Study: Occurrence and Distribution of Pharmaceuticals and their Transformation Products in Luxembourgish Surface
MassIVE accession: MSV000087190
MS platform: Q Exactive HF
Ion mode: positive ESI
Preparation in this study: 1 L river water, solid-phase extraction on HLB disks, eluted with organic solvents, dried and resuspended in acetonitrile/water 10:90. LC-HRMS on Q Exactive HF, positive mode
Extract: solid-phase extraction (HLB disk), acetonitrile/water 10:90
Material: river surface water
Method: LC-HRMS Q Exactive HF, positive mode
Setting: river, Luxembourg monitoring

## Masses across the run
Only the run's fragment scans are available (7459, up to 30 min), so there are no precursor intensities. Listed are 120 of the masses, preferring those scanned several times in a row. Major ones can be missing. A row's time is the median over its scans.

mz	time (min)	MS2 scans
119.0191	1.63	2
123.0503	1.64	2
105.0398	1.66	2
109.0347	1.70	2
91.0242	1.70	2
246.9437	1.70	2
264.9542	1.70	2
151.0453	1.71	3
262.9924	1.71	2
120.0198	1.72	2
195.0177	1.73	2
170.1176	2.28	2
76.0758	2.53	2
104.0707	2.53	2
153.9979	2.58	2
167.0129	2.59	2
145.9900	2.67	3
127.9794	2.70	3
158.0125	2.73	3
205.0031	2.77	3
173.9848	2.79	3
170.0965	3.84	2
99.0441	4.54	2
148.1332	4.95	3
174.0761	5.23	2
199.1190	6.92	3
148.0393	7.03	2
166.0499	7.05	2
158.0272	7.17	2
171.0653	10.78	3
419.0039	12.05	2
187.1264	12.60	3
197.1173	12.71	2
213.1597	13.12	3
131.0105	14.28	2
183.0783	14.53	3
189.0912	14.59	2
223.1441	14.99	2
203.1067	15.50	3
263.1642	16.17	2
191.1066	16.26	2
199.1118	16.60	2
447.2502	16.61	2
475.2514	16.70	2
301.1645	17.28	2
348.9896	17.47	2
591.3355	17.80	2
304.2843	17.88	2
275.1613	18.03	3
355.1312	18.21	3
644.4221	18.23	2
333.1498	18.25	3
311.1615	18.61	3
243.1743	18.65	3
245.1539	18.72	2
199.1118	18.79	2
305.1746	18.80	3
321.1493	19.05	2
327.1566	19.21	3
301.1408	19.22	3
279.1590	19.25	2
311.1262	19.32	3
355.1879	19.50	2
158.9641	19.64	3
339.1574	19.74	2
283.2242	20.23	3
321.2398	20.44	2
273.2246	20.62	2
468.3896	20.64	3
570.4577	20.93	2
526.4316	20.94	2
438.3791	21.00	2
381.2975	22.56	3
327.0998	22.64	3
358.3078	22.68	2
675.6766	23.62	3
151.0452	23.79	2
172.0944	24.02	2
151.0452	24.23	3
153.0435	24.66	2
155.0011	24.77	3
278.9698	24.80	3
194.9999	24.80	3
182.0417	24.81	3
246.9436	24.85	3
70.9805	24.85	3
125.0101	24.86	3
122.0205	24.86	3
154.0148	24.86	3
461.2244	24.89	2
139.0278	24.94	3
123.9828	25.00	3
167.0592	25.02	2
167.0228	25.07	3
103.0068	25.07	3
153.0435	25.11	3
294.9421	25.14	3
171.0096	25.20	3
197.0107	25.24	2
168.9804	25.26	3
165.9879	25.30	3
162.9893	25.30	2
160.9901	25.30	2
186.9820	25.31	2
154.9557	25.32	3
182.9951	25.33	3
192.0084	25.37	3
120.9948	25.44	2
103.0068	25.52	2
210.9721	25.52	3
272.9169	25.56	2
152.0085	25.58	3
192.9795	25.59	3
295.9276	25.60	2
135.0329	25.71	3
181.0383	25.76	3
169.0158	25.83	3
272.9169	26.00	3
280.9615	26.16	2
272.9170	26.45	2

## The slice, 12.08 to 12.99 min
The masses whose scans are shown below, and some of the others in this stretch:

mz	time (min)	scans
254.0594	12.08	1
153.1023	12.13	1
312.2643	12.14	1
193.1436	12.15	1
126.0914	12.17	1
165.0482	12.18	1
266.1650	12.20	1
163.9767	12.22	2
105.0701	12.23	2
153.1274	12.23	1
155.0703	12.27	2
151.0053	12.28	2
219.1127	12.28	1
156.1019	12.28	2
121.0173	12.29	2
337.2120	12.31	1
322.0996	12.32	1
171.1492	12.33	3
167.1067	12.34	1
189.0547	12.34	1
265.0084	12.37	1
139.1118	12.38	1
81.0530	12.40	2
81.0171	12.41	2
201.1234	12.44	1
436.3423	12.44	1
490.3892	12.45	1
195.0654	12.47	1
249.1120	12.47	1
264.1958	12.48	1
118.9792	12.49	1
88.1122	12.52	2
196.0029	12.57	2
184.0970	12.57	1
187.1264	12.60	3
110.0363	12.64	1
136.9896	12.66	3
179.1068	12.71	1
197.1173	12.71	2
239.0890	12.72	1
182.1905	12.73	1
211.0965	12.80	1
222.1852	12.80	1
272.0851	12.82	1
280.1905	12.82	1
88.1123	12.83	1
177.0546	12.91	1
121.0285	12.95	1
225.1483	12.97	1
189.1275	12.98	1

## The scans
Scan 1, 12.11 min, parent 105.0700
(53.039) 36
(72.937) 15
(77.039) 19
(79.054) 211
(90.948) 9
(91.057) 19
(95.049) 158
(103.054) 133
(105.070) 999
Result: Ion formula C8H9+; adduct and structure open.

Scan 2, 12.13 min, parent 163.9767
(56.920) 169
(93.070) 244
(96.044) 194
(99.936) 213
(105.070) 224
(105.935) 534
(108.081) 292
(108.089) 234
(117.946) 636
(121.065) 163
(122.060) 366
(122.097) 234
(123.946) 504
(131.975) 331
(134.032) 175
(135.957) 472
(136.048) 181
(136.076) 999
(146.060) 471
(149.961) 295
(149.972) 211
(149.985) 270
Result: Reads as inorganic or metal-containing ion.

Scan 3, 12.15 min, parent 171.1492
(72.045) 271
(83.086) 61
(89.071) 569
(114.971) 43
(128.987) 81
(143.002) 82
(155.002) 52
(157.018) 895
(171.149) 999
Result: Best ion formula, uncertain: C9H19N2O+.

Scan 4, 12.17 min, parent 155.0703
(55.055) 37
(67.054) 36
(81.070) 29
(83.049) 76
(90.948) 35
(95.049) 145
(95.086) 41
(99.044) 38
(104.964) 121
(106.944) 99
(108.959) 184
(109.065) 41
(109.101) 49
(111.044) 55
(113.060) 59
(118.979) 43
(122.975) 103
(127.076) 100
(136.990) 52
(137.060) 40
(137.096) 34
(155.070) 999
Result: Ion formula C8H11O3+; adduct and structure open. This scan alone may not settle the call.

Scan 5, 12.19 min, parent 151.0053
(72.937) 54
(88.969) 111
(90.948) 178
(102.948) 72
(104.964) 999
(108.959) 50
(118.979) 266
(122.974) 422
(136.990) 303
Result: Reads as inorganic or metal-containing ion.

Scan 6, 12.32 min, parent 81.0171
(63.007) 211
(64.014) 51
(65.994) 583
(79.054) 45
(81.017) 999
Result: Losses from the precursor: H2O to 63.007. No formula scored well. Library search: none.

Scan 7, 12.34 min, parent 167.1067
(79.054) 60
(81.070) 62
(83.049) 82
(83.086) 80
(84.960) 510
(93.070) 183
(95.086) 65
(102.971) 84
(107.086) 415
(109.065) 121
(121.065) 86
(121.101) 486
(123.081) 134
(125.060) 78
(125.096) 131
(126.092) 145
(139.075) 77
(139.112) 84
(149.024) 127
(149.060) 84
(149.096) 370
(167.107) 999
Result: Ion formula C10H15O2+; adduct and structure open.
Peaks:
- 79.054 C6H7+ (loss of C4H8O2)
- 81.070 C6H9+ (loss of C4H6O2)
- 83.049 C5H7O+ (loss of C5H8O)
- 83.086 C6H11+ (loss of C4H4O2)
- 93.070 C7H9+ (loss of C3H6O2)
- 95.086 C7H11+ (loss of C3H4O2)
- 107.086 C8H11+ (loss of C2H4O2)
- 109.065 C7H9O+ (loss of C3H6O)
- 121.065 C8H9O+ (loss of C2H6O)
- 121.101 C9H13+ (loss of CH2O2)
- 123.081 C8H11O+ (loss of C2H4O)
- 125.060 C7H9O2+ (loss of C3H6)
- 125.096 C8H13O+ (loss of C2H2O)
- 139.075 C8H11O2+ (loss of C2H4)
- 139.112 C9H15O+ (loss of CO)
- 149.096 C10H13O+ (loss of H2O)
- 167.107 C10H15O2+ (precursor)

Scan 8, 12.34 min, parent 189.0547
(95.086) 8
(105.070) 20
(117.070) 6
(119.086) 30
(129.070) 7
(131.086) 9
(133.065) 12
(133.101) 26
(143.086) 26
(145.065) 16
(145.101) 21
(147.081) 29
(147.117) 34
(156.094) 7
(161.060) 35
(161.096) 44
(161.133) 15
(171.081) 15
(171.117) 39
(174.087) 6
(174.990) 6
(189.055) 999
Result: Best ion formula, uncertain: C11H9O3+. This spectrum alone may not be enough to confirm it.

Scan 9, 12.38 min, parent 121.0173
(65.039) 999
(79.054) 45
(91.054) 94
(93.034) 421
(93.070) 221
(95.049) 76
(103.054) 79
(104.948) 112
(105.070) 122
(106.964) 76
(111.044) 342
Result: No formula scored well. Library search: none.

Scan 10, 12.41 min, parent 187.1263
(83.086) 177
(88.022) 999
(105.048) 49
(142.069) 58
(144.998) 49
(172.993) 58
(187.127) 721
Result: Likely 3-cyclohexyl-1,1-dimethylthiourea, CN(C)C(=S)NC1CCCCC1 (C9H18N2S, [M+H]+).
Peaks:
- 83.086 C6H11+
- 88.022 C3H6NS+ (loss of C6H13N)
- 105.048 C3H9N2S+ (loss of C6H10)
- 142.069 C7H12NS+ (loss of C2H7N)
- 187.127 C9H19N2S+ (precursor)
Structure candidates for C9H18N2S [M+H]+, most likely first:
- 3-cyclohexyl-1,1-dimethylthiourea, CN(C)C(=S)NC1CCCCC1 (74%)
- none of these (26%)

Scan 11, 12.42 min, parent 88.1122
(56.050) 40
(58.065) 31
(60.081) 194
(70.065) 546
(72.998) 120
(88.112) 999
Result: Likely formula C5H13N ([M+H]+, ion C5H14N+).

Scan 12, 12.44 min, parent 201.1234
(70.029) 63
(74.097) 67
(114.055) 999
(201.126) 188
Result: Tentatively dimorpholin-4-ylmethanone, O=C(N1CCOCC1)N1CCOCC1 or a related isomer (C9H16N2O3, [M+H]+). Class: Oxazinanes.
Peaks:
- 70.029 C3H4NO+
- 74.097 C4H12N+
- 114.055 C5H8NO2+ (loss of C4H9NO)
- 201.126 C9H17N2O3+ (precursor)
Structure candidates for C9H16N2O3 [M+H]+, most likely first:
- dimorpholin-4-ylmethanone, O=C(N1CCOCC1)N1CCOCC1 (32%)
- none of these (68%)

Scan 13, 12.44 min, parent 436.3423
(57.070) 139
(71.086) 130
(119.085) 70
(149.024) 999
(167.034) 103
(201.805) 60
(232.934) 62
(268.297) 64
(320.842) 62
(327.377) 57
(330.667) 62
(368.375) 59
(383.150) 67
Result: [M+NH4]+ of C26H42O4; probably Diisononyl phthalate, CC(C)CCCCCCOC(=O)c1ccccc1C(=O)OCCCCCCC(C)C or a near isomer. Class: Benzene and substituted derivatives.
Peaks:
- 57.070 C4H9+
- 71.086 C5H11+
- 119.085 C9H11+
- 149.024 C8H5O3+
- 167.034 C8H7O4+

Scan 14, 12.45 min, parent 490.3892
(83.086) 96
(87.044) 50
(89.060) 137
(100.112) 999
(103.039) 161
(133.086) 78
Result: Ion formula C30H52NO4+; adduct and structure open. Class: Steroids and steroid derivatives.
Peaks:
- 83.086 C6H11+
- 87.044 C4H7O2+
- 100.112 C6H14N+
- 103.039 C4H7O3+

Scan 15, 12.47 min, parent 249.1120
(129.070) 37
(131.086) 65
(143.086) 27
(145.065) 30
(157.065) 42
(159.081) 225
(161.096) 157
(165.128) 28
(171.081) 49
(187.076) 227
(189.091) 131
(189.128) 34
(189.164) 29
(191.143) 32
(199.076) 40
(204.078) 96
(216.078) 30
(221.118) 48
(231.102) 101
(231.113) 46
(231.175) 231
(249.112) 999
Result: Ion formula C14H17O4+; adduct and structure open.
Peaks:
- 129.070 C10H9+
- 131.086 C10H11+
- 143.086 C11H11+
- 145.065 C10H9O+
- 157.065 C11H9O+ (loss of C3H8O3)
- 159.081 C11H11O+ (loss of C3H6O3)
- 161.096 C11H13O+ (loss of C3H4O3)
- 165.128 C11H17O+ (loss of C3O3)
- 171.081 C12H11O+ (loss of C2H6O3)
- 187.076 C12H11O2+ (loss of C2H6O2)
- 189.091 C12H13O2+ (loss of C2H4O2)
- 199.076 C13H11O2+
- 204.078 C12H12O3+•
- 216.078 C13H12O3+•
- 221.118 C13H17O3+ (loss of CO)
- 231.102 C14H15O3+ (loss of H2O)
- 249.112 C14H17O4+ (precursor)

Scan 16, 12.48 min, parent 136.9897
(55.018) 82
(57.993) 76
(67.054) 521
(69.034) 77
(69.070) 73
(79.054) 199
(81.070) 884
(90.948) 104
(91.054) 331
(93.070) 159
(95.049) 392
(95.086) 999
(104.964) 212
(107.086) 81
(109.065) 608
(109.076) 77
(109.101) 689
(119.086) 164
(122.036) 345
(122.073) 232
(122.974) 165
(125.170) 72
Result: Likely iron adduct ion: FeC2H9O3+. This scan alone may not settle the call.

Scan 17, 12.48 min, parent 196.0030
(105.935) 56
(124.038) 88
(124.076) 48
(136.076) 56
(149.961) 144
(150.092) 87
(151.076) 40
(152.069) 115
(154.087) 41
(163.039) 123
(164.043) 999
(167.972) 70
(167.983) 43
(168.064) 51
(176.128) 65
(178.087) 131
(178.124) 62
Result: Likely iron adduct ion: FeC4H12O5+. This scan alone may not settle the call.

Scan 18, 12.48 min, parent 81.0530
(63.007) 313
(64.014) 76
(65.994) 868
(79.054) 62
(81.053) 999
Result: Best ion formula, uncertain: C5H6N+. What was isolated is the M+1 isotope of that ion.

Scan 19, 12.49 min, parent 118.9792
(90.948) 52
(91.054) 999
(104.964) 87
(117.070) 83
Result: No formula scored well. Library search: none.

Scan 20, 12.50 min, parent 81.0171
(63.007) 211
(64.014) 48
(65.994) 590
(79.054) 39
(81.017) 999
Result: Losses from the precursor: H2O to 63.007. No formula scored well. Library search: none.

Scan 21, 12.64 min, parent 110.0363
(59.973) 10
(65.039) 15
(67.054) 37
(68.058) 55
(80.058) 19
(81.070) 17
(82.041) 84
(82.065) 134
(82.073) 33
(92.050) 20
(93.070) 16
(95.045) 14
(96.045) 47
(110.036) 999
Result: Losses from the precursor: CO to 82.041. Fragments with one fitting formula: 65.039 C5H5+. No formula scored well. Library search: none.

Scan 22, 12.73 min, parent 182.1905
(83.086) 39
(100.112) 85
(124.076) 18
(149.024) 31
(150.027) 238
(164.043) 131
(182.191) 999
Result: Ion formula C12H24N+; adduct and structure open.

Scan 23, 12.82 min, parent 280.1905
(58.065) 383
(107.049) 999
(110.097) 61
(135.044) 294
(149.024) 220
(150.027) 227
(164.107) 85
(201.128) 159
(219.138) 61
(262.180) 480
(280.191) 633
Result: Ion formula C16H26NO3+; adduct and structure open.
Peaks:
- 58.065 C3H8N+
- 107.049 C7H7O+
- 110.097 C7H12N+
- 135.044 C8H7O2+
- 149.024 C8H5O3+
- 164.107 C10H14NO+
- 201.128 C14H17O+
- 219.138 C14H19O2+ (loss of C2H7NO)
- 262.180 C16H24NO2+ (loss of H2O)
- 280.191 C16H26NO3+ (precursor)

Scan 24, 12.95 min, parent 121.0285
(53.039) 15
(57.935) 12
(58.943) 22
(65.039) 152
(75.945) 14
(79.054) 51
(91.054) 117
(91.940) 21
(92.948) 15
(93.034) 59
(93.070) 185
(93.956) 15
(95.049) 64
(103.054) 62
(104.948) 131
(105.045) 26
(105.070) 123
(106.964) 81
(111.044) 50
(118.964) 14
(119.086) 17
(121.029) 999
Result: Ion formula C7H5O2+; adduct and structure open.

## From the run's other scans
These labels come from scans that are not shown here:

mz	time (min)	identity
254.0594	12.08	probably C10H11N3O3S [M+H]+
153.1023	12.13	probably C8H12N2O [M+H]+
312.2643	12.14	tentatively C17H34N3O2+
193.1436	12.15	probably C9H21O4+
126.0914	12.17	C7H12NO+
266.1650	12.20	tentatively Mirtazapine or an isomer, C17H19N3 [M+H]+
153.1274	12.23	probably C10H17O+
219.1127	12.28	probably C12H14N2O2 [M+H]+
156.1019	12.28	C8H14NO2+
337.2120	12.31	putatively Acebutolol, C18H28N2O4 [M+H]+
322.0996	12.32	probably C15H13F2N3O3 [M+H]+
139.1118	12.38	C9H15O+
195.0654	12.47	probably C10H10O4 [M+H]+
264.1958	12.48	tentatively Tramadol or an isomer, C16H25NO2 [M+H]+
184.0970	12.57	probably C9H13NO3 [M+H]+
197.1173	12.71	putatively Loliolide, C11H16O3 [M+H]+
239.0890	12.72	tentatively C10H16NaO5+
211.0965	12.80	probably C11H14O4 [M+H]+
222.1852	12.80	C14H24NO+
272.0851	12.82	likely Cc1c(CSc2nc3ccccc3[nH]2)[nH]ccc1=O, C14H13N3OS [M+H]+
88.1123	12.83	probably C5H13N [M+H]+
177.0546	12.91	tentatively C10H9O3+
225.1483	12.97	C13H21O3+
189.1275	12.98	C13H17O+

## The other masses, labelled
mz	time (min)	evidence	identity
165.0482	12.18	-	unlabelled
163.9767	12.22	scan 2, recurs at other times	probably an inorganic or metal-containing ion (perhaps background, or a peak's tail)
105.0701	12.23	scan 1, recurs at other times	probably C8H9+ (perhaps background, or a peak's tail)
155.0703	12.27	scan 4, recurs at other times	probably C8H11O3+ (perhaps background, or a peak's tail)
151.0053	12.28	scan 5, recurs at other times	probably an inorganic or metal-containing ion (perhaps background, or a peak's tail)
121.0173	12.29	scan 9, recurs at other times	unlabelled (perhaps background, or a peak's tail)
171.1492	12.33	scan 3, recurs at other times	tentatively C9H19N2O+ (perhaps background, or a peak's tail)
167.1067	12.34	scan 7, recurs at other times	C10H15O2+ (perhaps background, or a peak's tail)
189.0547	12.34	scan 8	tentatively C11H9O3+
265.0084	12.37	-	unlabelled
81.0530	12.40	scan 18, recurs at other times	perhaps an isotope peak of C5H6N+ (perhaps background, or a peak's tail)
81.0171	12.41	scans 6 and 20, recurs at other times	unlabelled (perhaps background, or a peak's tail)
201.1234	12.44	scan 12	tentatively dimorpholin-4-ylmethanone or an isomer, C9H16N2O3 [M+H]+, usually a lab contaminant
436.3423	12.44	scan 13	likely Diisononyl phthalate or an isomer, C26H42O4 [M+NH4]+, usually a lab contaminant
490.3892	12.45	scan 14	C30H52NO4+
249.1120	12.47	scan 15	C14H17O4+
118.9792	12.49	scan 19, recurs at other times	unlabelled (perhaps background, or a peak's tail)
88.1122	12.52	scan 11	probably C5H13N [M+H]+
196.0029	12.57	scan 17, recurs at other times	probably an iron adduct ion (perhaps background, or a peak's tail)
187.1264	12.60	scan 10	likely 3-cyclohexyl-1,1-dimethylthiourea, C9H18N2S [M+H]+
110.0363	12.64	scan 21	unlabelled
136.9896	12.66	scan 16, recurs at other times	probably an iron adduct ion (perhaps background, or a peak's tail)
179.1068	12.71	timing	probably [M+H-H2O]+ of the molecule that gives 197.1173 (putatively Loliolide)
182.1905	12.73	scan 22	probably C12H24N+
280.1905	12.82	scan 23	C16H26NO3+
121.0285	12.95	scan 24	probably C7H5O2+

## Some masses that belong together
- At 12.71 min, 2 masses probably come from one molecule, putatively Loliolide (C11H16O3): 197.1173 [M+H]+ and 179.1068 [M+H-H2O]+.